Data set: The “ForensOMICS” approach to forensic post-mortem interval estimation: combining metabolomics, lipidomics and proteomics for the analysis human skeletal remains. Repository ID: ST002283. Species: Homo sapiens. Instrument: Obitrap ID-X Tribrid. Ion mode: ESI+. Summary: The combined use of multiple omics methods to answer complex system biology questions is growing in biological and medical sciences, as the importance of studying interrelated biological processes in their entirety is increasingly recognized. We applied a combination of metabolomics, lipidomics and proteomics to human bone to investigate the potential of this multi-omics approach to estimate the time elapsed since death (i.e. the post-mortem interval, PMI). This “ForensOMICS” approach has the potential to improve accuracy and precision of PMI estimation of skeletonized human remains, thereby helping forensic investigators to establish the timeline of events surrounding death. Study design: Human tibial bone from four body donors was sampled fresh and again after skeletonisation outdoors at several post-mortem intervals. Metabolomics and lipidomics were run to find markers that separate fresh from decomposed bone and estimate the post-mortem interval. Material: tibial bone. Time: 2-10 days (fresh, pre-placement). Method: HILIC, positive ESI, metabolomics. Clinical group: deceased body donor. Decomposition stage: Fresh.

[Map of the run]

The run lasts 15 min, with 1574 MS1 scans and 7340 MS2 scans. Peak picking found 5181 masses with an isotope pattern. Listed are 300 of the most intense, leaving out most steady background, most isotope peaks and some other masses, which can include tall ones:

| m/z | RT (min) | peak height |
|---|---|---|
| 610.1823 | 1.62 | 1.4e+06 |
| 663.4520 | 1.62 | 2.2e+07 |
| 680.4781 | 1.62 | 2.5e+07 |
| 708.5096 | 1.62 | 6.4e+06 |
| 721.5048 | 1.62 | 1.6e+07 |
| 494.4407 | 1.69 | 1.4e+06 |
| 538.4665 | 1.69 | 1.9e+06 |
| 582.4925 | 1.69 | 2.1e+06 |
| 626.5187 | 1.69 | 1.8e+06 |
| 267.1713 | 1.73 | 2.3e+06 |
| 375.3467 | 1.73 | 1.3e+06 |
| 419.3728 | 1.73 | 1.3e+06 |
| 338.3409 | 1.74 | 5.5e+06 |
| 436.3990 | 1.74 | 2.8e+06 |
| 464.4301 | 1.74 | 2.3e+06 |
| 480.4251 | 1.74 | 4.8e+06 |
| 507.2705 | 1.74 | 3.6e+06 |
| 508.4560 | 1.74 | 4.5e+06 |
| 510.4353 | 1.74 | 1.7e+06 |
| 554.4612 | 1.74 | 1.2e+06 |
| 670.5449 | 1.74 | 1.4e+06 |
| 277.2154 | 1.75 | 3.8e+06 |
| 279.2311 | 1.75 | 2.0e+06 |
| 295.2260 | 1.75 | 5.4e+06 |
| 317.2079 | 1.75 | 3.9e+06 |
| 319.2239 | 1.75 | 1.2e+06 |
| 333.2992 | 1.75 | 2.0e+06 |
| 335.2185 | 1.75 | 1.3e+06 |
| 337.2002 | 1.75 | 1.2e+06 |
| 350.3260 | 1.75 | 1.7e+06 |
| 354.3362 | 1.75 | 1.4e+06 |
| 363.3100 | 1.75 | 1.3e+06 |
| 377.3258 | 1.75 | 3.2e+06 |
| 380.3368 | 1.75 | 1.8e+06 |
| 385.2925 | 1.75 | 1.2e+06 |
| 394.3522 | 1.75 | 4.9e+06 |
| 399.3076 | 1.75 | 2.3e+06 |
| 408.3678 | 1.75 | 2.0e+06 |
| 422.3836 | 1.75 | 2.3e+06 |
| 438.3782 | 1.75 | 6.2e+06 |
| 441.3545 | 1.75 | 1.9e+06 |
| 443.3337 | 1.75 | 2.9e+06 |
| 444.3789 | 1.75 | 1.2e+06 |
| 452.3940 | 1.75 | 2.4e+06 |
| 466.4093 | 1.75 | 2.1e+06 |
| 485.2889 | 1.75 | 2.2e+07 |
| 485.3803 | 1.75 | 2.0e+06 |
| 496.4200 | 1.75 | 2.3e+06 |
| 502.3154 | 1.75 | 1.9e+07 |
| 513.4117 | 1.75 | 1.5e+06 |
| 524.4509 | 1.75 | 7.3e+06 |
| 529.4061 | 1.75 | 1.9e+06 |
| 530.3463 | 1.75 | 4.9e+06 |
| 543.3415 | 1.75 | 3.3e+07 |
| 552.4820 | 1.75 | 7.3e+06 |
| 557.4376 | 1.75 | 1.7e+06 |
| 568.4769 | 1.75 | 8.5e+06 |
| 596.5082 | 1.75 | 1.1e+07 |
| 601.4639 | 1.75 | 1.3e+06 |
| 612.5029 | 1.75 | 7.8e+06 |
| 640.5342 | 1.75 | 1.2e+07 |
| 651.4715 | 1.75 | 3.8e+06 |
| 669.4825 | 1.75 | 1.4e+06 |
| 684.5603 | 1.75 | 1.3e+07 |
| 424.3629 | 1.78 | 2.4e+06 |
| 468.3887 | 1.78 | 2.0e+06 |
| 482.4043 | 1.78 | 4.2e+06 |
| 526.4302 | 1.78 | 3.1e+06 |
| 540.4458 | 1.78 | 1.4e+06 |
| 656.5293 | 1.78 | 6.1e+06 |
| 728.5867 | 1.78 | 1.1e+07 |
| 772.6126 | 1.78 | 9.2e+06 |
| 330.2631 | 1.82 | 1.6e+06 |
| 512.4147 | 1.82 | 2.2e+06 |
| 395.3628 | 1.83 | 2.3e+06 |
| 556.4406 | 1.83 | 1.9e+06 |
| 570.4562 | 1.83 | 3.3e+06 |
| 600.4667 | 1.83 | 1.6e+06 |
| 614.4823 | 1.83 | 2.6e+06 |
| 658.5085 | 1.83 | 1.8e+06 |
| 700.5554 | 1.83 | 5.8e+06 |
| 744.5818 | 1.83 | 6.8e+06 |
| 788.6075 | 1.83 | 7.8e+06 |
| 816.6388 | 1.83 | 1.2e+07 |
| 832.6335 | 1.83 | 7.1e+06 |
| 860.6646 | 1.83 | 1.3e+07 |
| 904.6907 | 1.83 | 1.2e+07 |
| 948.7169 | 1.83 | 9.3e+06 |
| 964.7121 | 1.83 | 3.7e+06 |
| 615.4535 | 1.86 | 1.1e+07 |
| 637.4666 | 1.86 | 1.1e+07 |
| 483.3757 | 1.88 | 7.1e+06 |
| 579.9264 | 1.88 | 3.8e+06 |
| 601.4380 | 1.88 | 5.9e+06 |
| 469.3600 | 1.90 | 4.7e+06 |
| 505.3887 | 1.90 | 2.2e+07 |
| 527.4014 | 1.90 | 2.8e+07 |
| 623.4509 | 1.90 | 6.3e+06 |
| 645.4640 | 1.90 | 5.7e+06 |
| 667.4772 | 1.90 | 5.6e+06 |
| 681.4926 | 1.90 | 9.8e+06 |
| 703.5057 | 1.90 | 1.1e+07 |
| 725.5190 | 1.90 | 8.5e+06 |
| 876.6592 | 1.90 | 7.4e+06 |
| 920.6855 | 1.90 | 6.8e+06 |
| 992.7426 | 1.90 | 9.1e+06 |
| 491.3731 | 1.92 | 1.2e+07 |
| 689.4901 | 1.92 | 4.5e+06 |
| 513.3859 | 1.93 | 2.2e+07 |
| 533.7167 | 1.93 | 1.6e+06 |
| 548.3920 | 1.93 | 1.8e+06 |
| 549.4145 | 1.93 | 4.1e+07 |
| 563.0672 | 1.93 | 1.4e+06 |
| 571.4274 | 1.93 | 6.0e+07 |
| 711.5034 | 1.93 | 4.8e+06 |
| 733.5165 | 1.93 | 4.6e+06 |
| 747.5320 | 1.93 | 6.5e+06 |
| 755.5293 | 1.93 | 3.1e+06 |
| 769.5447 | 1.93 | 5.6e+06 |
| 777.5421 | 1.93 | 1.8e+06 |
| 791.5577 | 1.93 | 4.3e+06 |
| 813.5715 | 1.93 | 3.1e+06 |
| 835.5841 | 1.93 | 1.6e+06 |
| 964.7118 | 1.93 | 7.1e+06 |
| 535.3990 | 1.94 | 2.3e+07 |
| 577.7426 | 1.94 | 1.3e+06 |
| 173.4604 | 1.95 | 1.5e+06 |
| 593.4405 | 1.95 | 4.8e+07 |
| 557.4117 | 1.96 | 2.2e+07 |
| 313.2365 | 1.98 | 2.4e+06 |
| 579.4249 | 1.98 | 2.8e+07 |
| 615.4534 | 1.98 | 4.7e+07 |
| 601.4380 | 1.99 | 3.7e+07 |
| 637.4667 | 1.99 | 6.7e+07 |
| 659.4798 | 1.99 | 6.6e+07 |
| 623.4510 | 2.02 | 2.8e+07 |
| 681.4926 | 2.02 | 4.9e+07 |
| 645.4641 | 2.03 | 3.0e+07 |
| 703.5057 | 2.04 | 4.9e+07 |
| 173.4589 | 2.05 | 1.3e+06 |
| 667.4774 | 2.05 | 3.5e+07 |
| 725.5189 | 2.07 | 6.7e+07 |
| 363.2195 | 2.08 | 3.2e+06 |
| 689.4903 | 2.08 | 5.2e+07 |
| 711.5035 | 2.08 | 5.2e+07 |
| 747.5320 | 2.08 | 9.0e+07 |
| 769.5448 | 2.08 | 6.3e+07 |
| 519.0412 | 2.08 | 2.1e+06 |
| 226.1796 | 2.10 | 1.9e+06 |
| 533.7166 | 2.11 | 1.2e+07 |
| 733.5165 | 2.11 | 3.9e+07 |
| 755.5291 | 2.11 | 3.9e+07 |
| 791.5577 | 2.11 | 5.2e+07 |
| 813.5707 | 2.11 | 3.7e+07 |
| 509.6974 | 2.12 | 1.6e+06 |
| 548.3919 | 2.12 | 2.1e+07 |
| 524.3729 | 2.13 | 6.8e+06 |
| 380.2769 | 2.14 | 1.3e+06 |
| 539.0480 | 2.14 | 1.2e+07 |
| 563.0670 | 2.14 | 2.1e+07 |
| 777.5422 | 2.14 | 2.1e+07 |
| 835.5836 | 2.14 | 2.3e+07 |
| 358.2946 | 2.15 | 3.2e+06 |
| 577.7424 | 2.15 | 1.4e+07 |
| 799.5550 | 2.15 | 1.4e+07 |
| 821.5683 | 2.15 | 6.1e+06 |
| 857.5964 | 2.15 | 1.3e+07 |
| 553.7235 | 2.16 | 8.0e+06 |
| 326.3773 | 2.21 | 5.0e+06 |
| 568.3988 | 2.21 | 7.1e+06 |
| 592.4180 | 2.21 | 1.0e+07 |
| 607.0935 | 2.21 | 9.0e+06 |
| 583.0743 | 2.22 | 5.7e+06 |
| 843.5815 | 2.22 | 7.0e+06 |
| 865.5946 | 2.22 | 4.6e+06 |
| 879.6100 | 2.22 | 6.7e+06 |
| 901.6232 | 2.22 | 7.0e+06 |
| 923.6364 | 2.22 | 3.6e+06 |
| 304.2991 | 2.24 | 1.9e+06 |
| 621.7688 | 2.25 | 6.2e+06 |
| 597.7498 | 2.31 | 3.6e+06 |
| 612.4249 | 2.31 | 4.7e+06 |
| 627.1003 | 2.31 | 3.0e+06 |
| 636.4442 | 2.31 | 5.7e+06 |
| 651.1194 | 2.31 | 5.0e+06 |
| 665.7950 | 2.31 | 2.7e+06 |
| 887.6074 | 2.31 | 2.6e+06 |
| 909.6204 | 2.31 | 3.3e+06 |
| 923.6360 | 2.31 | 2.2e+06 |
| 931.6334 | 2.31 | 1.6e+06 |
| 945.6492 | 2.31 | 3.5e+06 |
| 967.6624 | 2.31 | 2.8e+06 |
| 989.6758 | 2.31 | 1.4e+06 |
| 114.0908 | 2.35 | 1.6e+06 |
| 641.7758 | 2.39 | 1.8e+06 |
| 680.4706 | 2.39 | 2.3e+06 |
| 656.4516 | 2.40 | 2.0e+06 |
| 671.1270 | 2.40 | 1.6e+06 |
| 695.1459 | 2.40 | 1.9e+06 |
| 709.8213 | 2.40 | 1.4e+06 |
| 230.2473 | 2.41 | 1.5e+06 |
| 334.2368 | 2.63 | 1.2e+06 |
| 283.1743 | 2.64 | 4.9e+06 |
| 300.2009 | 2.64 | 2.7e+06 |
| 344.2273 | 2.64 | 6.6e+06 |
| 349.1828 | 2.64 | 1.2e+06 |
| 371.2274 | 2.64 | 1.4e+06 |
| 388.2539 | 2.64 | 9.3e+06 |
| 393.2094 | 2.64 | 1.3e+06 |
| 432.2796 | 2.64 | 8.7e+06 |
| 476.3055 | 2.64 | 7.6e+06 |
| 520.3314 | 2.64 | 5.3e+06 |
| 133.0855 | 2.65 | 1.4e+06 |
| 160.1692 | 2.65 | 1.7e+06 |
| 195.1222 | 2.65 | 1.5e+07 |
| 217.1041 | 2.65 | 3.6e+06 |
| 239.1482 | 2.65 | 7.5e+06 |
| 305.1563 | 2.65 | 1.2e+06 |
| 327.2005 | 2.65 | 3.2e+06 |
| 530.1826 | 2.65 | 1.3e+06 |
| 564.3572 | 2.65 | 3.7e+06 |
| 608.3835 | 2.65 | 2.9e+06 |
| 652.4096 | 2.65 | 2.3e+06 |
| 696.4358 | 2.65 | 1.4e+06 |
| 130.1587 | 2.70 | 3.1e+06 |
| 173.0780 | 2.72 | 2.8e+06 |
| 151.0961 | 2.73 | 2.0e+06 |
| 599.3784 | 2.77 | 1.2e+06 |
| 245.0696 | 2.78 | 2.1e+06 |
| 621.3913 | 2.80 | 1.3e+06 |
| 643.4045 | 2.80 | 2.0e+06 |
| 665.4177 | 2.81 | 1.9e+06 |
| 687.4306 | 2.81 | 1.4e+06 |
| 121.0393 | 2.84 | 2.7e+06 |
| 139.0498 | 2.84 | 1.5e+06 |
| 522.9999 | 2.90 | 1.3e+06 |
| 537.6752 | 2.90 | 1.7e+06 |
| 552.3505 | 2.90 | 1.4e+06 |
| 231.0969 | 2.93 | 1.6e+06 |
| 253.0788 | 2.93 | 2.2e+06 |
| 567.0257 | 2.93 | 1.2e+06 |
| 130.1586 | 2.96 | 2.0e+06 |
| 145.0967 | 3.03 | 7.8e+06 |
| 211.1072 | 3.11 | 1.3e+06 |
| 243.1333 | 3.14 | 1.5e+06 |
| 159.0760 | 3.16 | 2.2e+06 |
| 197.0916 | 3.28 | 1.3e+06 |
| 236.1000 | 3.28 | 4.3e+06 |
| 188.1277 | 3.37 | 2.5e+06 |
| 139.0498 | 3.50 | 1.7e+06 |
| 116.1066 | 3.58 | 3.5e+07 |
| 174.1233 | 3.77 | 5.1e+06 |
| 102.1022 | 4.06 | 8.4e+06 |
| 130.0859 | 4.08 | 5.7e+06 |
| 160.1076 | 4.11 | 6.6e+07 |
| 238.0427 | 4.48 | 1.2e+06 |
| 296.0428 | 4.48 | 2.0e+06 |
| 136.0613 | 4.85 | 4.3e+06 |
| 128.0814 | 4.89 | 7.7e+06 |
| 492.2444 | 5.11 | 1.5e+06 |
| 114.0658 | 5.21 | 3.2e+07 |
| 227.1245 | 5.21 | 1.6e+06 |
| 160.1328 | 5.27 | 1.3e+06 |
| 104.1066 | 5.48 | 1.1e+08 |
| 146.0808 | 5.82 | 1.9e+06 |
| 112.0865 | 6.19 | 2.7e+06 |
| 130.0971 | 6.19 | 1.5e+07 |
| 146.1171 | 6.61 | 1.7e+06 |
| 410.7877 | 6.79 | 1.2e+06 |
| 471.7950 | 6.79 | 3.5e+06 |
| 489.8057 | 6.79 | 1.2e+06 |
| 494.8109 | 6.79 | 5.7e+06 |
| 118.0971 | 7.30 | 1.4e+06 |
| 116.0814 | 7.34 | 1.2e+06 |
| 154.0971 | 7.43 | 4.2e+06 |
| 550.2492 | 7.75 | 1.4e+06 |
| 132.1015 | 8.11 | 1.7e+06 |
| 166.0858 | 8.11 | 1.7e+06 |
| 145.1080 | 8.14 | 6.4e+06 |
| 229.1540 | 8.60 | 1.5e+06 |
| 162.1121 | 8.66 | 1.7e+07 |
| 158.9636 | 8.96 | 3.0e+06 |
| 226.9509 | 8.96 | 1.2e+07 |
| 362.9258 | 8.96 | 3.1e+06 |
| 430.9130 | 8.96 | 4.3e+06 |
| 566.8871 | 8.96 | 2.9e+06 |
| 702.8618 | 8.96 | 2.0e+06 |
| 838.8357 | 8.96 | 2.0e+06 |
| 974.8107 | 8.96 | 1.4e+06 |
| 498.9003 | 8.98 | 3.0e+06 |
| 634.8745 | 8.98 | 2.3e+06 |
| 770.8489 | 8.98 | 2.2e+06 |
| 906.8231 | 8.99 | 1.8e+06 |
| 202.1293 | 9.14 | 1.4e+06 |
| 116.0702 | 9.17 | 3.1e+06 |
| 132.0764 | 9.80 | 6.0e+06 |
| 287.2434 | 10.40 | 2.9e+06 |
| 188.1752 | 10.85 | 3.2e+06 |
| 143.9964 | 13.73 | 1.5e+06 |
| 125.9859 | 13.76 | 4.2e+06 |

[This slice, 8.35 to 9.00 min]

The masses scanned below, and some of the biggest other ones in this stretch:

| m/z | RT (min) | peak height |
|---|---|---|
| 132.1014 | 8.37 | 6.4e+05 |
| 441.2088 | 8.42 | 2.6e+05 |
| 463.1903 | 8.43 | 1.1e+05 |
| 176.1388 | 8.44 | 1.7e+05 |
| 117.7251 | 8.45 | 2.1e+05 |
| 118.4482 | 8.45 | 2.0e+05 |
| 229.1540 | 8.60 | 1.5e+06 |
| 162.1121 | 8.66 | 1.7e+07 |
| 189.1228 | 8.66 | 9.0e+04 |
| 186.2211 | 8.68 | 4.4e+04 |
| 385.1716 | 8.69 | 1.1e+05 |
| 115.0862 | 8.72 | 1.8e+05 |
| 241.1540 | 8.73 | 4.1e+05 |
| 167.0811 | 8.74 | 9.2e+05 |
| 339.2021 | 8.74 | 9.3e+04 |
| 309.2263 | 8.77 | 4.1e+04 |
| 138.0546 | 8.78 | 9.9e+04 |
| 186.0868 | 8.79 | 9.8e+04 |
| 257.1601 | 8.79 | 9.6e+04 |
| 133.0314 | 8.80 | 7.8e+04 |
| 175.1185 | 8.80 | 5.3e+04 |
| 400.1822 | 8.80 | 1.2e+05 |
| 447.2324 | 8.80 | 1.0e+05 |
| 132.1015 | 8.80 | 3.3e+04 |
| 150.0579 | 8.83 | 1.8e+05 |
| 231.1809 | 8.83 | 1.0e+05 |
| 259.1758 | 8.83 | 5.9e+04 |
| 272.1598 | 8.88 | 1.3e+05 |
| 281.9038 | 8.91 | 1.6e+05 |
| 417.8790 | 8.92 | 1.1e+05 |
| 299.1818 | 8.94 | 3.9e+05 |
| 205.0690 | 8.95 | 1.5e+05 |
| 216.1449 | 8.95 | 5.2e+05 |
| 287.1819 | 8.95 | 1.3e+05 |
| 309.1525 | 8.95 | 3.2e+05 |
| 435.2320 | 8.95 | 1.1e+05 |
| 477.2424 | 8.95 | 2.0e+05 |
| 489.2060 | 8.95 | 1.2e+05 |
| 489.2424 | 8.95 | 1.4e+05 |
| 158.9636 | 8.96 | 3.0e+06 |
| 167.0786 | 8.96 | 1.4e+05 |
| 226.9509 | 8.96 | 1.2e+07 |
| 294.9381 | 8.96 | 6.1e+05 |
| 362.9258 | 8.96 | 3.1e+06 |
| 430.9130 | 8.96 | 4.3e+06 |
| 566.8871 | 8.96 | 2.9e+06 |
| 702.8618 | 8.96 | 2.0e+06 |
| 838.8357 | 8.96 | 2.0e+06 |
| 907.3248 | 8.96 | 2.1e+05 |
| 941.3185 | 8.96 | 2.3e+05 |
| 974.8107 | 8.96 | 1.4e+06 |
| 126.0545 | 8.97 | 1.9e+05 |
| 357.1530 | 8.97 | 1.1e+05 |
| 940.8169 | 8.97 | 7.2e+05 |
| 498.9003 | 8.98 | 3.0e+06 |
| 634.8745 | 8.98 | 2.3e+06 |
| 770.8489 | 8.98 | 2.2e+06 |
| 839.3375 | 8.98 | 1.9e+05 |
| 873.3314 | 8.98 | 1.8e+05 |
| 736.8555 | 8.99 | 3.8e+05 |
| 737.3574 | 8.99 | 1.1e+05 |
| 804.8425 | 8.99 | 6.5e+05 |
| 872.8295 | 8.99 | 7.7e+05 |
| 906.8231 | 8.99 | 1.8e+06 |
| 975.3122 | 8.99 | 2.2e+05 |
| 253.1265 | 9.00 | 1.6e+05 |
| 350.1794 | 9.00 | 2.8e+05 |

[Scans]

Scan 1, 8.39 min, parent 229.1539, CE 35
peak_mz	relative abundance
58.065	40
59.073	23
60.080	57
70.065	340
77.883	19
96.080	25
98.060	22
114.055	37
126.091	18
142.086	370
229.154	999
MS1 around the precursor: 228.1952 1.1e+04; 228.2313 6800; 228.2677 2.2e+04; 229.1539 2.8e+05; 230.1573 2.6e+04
Ion formula C11H21N2O3+; adduct and structure open. Estimated probability 0.99.
Peak assignments:
  58.065 C3H8N+
  60.080 C3H10N+
  70.065 C4H8N+
  96.080 C6H10N+
  98.060 C5H8NO+
  114.055 C5H8NO2+
  126.091 C7H12NO+
  142.086 C7H12NO2+ (C4H9NO lost)
  229.154 precursor

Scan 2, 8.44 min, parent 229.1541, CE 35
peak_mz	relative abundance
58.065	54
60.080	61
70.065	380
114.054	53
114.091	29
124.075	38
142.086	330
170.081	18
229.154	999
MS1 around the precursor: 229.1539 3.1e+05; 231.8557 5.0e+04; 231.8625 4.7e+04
Ion formula C11H21N2O3+; adduct and structure open. Estimated probability 0.99.
Peak assignments:
  58.065 C3H8N+
  60.080 C3H10N+
  70.065 C4H8N+
  114.054 C5H8NO2+
  114.091 C6H12NO+
  124.075 C7H10NO+
  142.086 C7H12NO2+ (C4H9NO lost)
  170.081 C8H12NO3+ (C3H9N lost)
  229.154 precursor

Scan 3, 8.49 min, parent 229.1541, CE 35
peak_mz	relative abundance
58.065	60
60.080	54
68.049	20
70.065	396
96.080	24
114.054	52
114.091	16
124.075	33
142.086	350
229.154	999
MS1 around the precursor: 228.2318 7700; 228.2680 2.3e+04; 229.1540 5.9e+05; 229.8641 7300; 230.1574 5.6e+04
Ion formula C11H21N2O3+; adduct and structure open. Estimated probability 0.99.
Peak assignments:
  58.065 C3H8N+
  60.080 C3H10N+
  68.049 C4H6N+
  70.065 C4H8N+
  96.080 C6H10N+
  114.054 C5H8NO2+
  114.091 C6H12NO+
  124.075 C7H10NO+
  142.086 C7H12NO2+ (C4H9NO lost)
  229.154 precursor

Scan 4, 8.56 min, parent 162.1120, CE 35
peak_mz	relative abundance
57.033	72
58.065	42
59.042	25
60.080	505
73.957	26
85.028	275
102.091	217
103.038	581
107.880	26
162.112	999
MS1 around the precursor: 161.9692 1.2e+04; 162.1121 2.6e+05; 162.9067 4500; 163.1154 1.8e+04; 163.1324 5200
Ion formula C7H16NO3+; adduct and structure open. Estimated probability 1.00. Class: Organonitrogen compounds.
Peak assignments:
  57.033 C3H5O+
  58.065 C3H8N+
  60.080 C3H10N+
  85.028 C4H5O2+
  102.091 C5H12NO+ (C2H4O2 lost)
  103.038 C4H7O3+ (C3H9N lost)
  162.112 precursor

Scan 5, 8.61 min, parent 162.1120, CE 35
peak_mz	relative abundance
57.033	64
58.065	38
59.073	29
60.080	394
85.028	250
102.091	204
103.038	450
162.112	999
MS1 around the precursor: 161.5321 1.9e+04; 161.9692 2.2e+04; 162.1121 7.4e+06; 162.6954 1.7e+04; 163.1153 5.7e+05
Ion formula C7H16NO3+; adduct and structure open. Estimated probability 1.00.
Peak assignments:
  57.033 C3H5O+
  58.065 C3H8N+
  60.080 C3H10N+
  85.028 C4H5O2+
  102.091 C5H12NO+ (C2H4O2 lost)
  103.038 C4H7O3+ (C3H9N lost)
  162.112 precursor

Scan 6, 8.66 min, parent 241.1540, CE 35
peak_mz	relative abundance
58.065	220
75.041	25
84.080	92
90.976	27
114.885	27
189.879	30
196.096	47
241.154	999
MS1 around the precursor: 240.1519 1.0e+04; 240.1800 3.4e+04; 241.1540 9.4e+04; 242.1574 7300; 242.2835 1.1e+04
Ion formula C12H21N2O3+; adduct and structure open. Estimated probability 1.00.
Peak assignments:
  58.065 C3H8N+
  84.080 C5H10N+
  196.096 C10H14NO3+ (C2H7N lost)
  241.154 precursor

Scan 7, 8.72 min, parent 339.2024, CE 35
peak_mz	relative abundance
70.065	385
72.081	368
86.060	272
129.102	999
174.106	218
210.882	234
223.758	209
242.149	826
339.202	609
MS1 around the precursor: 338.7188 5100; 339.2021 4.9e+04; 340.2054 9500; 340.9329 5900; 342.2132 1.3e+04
Likely formula C16H26N4O4 ([M+H]+, ion C16H27N4O4+). Estimated probability 0.92.
Peak assignments:
  70.065 C4H8N+
  72.081 C4H10N+
  86.060 C4H8NO+
  129.102 C6H13N2O+
  242.149 C11H20N3O3+ (C5H7NO lost)
  339.202 precursor

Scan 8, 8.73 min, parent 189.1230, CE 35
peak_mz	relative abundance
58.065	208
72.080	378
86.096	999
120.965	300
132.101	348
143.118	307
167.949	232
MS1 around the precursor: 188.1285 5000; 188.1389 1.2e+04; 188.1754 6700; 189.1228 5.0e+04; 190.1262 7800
Likely formula C8H16N2O3 ([M+H]+, ion C8H17N2O3+). Estimated probability 0.92.
Possible structures for C8H16N2O3 [M+H]+ (probability):
  Gly-Ile, CCC(C)C(NC(=O)CN)C(=O)O 0.15
  Gly-Leu, CC(C)CC(NC(=O)CN)C(=O)O 0.12
  other 0.73
Peak assignments:
  58.065 C3H8N+
  72.080 C4H10N+
  86.096 C5H12N+
  132.101 C6H14NO2+ (C2H3NO lost)
  143.118 C7H15N2O+ (CH2O2 lost)

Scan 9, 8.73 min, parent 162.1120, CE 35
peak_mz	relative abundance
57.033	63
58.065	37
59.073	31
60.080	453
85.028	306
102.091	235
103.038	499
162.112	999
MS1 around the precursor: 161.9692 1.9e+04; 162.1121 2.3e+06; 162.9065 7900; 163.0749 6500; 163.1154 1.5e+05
Ion formula C7H16NO3+; adduct and structure open. Estimated probability 1.00.
Peak assignments:
  57.033 C3H5O+
  58.065 C3H8N+
  60.080 C3H10N+
  85.028 C4H5O2+
  102.091 C5H12NO+ (C2H4O2 lost)
  103.038 C4H7O3+ (C3H9N lost)
  162.112 precursor

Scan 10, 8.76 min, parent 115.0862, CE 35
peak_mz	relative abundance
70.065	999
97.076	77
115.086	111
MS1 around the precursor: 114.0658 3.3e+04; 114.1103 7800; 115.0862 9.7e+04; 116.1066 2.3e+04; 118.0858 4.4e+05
Ion formula C5H11N2O+; adduct and structure open. Estimated probability 1.00.
Possible structures (probability):
  3-aminopiperidin-2-one, NC1CCCNC1=O as [M+H]+ 0.34
  Ornithine, NCCCC(N)C(=O)O as [M+H-H2O]+ 0.28
  prolinamide, NC(=O)C1CCCN1 as [M+H]+ 0.07
  other 0.31
Peak assignments:
  70.065 C4H8N+ (CH3NO lost)
  97.076 C5H9N2+ (H2O lost)
  115.086 precursor

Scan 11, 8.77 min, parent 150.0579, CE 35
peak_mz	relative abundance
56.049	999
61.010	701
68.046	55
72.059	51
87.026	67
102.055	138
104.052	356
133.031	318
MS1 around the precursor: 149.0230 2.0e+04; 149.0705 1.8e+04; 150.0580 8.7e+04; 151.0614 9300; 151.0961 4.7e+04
[M+H]+, C5H11NO2S, CSCCC(N)C(=O)O, Methionine [level 2].
Peak assignments:
  56.049 C3H6N+ (C2H6O2S lost)
  61.010 C2H5S+ (C3H7NO2 lost)
  102.055 C4H8NO2+ (CH4S lost)
  104.052 C4H10NS+ (CH2O2 lost)
  133.031 C5H9O2S+ (NH3 lost)

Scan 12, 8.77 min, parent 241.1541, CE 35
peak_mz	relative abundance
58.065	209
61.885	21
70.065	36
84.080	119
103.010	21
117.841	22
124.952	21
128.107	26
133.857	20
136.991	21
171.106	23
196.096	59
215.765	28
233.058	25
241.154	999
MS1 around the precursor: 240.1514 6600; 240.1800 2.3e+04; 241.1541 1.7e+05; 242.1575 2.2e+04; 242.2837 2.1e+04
Ion formula C12H21N2O3+; adduct and structure open. Estimated probability 1.00.
Peak assignments:
  58.065 C3H8N+
  70.065 C4H8N+
  84.080 C5H10N+
  128.107 C7H14NO+
  196.096 C10H14NO3+ (C2H7N lost)
  241.154 precursor

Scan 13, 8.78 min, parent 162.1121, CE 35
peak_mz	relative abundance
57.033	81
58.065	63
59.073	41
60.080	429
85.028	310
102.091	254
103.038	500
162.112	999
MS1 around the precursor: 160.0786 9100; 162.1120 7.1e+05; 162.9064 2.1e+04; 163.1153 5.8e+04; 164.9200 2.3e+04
Ion formula C7H16NO3+; adduct and structure open. Estimated probability 1.00.
Peak assignments:
  57.033 C3H5O+
  58.065 C3H8N+
  60.080 C3H10N+
  85.028 C4H5O2+
  102.091 C5H12NO+ (C2H4O2 lost)
  103.038 C4H7O3+ (C3H9N lost)
  162.112 precursor

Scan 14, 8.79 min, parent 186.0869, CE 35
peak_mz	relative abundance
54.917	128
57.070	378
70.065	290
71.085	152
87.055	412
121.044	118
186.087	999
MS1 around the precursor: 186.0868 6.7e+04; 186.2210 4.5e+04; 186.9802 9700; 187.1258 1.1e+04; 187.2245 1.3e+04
Ion formula probably C7H12N3O3+. Estimated probability 0.72.
Peak assignments:
  57.070 C4H9+
  70.065 C4H8N+
  71.085 C5H11+
  87.055 C3H7N2O+ (C4H5NO2 lost)
  186.087 precursor

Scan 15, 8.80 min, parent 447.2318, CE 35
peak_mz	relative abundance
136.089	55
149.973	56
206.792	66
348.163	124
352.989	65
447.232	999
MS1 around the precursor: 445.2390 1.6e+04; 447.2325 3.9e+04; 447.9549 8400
Ion formula C19H32N6NaO5+; adduct and structure open. This ion alone may not settle the call.

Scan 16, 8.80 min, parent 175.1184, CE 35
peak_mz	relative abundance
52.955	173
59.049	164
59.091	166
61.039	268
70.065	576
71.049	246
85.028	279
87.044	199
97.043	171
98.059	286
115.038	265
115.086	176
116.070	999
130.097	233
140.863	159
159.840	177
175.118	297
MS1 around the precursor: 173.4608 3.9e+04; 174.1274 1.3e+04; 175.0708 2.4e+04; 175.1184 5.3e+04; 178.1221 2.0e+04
[M+H]+ of C6H14N4O2; best candidate, uncertain: Arginine, NC(N)=NCCCC(N)C(=O)O. Estimated probability 0.54.
Possible structures for C6H14N4O2 [M+H]+ (probability):
  Arginine, NC(N)=NCCCC(N)C(=O)O 0.54
  5-amino-5-(diaminomethylideneamino)pentanoic acid, NC(N)=NC(N)CCCC(=O)O 0.04
  other 0.42
Peak assignments:
  59.049 C3H7O+
  70.065 C4H8N+
  71.049 C4H7O+
  85.028 C4H5O2+ (C2H10N4 lost)
  87.044 C4H7O2+ (C2H8N4 lost)
  98.059 C5H8NO+ (CH7N3O lost)
  115.086 C5H11N2O+ (CH4N2O lost)
  116.070 C5H10NO2+ (CH5N3 lost)
  130.097 C5H12N3O+ (CH3NO lost)
  175.118 precursor

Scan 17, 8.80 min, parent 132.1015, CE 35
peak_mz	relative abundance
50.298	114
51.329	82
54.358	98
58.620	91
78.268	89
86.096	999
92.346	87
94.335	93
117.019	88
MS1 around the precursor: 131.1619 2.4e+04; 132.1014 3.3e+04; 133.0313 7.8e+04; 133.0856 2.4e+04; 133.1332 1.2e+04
[M+H]+ of C6H13NO2; a weak lead is Leucine, CC(C)CC(N)C(=O)O or something close to it. Estimated probability 0.51. Class: Carboxylic acids and derivatives. A better scan would help confirm this.
Peak assignments:
  86.096 C5H12N+ (CH2O2 lost)

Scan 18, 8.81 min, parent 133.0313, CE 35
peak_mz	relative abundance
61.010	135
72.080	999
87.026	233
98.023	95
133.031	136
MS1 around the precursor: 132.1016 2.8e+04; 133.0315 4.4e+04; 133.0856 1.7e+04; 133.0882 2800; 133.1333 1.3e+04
Ion formula C5H9O2S+; adduct and structure open. This ion alone may not settle the call. Much of the strong signal is not assigned to this ion.

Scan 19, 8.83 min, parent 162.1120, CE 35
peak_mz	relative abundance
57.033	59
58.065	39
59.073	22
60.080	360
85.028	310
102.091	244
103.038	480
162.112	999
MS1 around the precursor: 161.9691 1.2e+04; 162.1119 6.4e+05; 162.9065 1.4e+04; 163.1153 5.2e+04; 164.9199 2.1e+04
Ion formula C7H16NO3+; adduct and structure open. Estimated probability 1.00.
Peak assignments:
  57.033 C3H5O+
  58.065 C3H8N+
  60.080 C3H10N+
  85.028 C4H5O2+
  102.091 C5H12NO+ (C2H4O2 lost)
  103.038 C4H7O3+ (C3H9N lost)
  162.112 precursor

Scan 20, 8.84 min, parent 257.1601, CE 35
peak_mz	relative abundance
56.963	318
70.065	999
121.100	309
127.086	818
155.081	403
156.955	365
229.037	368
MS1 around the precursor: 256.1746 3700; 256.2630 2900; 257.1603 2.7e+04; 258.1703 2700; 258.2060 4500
Likely formula C11H20N4O3 ([M+H]+, ion C11H21N4O3+). Estimated probability 0.93.
Possible structures for C11H20N4O3 [M+H]+ (probability):
  CNC(=O)C(C)NC(=O)C1CCCN1C(=O)CN (in silico) 0.10
  other 0.90
Peak assignments:
  70.065 C4H8N+
  127.086 C6H11N2O+
  155.081 C7H11N2O2+

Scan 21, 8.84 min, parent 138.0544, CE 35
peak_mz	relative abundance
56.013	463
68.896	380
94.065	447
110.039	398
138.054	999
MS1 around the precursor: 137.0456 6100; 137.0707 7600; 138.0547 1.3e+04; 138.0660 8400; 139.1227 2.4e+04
Ion formula C7H8NO2+; adduct and structure open. Estimated probability 0.98.
Peak assignments:
  56.013 C2H2NO+ (C5H6O lost)
  94.065 C6H8N+ (CO2 lost)
  138.054 precursor

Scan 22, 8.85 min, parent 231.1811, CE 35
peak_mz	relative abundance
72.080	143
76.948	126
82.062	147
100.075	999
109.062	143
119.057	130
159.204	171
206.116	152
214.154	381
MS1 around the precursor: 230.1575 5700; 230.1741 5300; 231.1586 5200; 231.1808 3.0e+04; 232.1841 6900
Ion formula probably C10H23N4O2+. Estimated probability 0.77.
Peak assignments:
  72.080 C4H10N+
  100.075 C5H10NO+
  214.154 C10H20N3O2+ (NH3 lost)

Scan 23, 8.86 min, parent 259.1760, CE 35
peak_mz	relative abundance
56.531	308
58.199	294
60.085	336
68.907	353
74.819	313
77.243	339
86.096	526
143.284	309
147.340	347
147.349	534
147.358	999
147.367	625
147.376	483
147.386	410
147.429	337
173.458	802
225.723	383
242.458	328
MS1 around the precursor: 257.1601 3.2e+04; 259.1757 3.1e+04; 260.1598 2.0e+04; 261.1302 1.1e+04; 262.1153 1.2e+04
Ion formula C11H23N4O3+; adduct and structure open. This ion alone may not settle the call. Much of the strong signal is not assigned to this ion.

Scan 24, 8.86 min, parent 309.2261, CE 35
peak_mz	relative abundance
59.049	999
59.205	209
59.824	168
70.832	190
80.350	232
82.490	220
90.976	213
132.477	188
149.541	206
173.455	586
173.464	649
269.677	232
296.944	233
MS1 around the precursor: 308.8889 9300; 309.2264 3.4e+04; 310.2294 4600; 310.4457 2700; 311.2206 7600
[M+H]+ of C15H32O6; best candidate, uncertain: PPG (5), CC(O)COC(C)COC(C)COC(C)COC(C)CO. Much of the strong signal is not assigned to this ion.

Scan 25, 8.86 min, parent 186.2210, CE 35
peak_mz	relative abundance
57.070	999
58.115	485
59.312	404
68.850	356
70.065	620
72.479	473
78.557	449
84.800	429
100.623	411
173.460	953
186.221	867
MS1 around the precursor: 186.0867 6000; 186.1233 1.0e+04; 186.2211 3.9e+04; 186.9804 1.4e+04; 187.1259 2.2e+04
Ion formula C12H28N+; adduct and structure open. Much of the strong signal is not assigned to this ion.

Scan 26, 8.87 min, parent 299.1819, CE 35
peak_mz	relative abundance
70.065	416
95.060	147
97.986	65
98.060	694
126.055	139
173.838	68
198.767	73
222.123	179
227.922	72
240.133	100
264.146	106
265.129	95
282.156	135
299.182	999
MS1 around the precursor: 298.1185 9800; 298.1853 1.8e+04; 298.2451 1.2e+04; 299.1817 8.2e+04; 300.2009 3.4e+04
Likely formula C12H22N6O3 ([M+H]+, ion C12H23N6O3+). Estimated probability 0.90. Class: Carboxylic acids and derivatives.
Possible structures for C12H22N6O3 [M+H]+ (probability):
  NC(=O)C(CCCN=C(N)N)NC(=O)CN1CCCC1=O (in silico) 0.09
  NC(=O)C(CCCN=C(N)N)NC(=O)C1CCCN1C=O (in silico) 0.05
  other 0.86
Peak assignments:
  70.065 C4H8N+
  95.060 C5H7N2+
  98.060 C5H8NO+
  126.055 C6H8NO2+
  222.123 C11H16N3O2+ (CH7N3O lost)
  240.133 C11H18N3O3+ (CH5N3 lost)
  282.156 C12H20N5O3+ (NH3 lost)
  299.182 precursor

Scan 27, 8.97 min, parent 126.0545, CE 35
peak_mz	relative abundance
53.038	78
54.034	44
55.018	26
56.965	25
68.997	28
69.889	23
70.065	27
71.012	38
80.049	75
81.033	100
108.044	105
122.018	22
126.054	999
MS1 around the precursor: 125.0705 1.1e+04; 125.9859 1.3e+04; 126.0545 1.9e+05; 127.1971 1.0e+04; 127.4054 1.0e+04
Ion formula C6H8NO2+; adduct and structure open. Estimated probability 1.00.
Peak assignments:
  53.038 C4H5+ (C2H3NO2 lost)
  54.034 C3H4N+ (C3H4O2 lost)
  55.018 C3H3O+ (C3H5NO lost)
  68.997 C3HO2+ (C3H7N lost)
  70.065 C4H8N+ (C2O2 lost)
  71.012 C3H3O2+ (C3H5N lost)
  80.049 C5H6N+ (CH2O2 lost)
  81.033 C5H5O+ (CH3NO lost)
  108.044 C6H6NO+ (H2O lost)
  126.054 precursor

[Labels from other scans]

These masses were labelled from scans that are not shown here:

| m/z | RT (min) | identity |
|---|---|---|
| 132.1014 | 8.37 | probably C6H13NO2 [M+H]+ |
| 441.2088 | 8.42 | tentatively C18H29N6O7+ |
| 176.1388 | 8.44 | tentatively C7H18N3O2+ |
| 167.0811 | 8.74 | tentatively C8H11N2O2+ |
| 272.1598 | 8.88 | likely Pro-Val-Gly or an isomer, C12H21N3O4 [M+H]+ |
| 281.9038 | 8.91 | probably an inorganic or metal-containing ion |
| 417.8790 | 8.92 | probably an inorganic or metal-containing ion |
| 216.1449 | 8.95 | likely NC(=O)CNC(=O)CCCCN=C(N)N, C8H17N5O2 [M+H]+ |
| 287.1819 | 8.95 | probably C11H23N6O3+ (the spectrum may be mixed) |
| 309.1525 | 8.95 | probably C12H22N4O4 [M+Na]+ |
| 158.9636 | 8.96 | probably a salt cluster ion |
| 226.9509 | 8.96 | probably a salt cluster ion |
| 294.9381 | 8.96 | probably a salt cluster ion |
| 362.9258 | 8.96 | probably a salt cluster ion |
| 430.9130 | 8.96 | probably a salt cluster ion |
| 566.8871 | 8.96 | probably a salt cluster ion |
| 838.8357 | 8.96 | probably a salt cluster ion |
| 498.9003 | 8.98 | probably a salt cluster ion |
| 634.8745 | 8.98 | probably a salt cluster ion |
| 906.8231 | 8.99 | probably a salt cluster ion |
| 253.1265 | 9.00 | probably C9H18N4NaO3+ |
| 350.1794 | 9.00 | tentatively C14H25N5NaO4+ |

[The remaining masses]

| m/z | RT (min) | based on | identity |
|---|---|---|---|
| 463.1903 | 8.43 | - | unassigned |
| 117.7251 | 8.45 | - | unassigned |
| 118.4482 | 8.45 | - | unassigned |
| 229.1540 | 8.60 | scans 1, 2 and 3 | C11H21N2O3+ |
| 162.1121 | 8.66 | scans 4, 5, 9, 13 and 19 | C7H16NO3+ |
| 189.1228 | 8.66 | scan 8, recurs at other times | probably C8H16N2O3 [M+H]+ (perhaps background, or a peak's tail) |
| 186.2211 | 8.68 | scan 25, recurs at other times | probably C12H28N+ (the spectrum may be mixed) (perhaps background, or a peak's tail) |
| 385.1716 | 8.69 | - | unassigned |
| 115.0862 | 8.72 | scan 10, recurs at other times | C5H11N2O+ (perhaps background, or a peak's tail) |
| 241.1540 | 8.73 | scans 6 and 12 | C12H21N2O3+ |
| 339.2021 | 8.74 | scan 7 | probably C16H26N4O4 [M+H]+ |
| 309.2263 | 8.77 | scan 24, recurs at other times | tentatively PPG (5), C15H32O6 [M+H]+ (the spectrum may be mixed), usually a lab contaminant (perhaps background, or a peak's tail) |
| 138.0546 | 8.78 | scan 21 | C7H8NO2+ |
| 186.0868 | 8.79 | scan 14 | tentatively C7H12N3O3+ |
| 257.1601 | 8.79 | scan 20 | probably C11H20N4O3 [M+H]+ |
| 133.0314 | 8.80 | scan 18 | probably C5H9O2S+ (the spectrum may be mixed) |
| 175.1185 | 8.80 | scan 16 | tentatively Arginine, C6H14N4O2 [M+H]+ |
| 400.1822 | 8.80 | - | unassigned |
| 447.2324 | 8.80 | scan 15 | probably C19H32N6NaO5+ |
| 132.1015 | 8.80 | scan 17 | tentatively Leucine or an isomer, C6H13NO2 [M+H]+ |
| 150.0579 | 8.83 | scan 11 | putatively Methionine, C5H11NO2S [M+H]+ |
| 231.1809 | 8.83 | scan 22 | tentatively C10H23N4O2+ |
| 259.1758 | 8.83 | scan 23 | probably C11H23N4O3+ (the spectrum may be mixed) |
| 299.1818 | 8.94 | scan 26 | probably C12H22N6O3 [M+H]+ |
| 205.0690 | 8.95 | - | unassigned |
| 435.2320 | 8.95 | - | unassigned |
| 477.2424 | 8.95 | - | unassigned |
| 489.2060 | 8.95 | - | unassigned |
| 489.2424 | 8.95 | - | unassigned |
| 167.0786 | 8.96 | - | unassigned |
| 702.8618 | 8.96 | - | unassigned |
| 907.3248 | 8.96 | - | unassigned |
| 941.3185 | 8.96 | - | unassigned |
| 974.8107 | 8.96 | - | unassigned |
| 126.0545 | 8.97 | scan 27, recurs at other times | C6H8NO2+ (perhaps background, or a peak's tail) |
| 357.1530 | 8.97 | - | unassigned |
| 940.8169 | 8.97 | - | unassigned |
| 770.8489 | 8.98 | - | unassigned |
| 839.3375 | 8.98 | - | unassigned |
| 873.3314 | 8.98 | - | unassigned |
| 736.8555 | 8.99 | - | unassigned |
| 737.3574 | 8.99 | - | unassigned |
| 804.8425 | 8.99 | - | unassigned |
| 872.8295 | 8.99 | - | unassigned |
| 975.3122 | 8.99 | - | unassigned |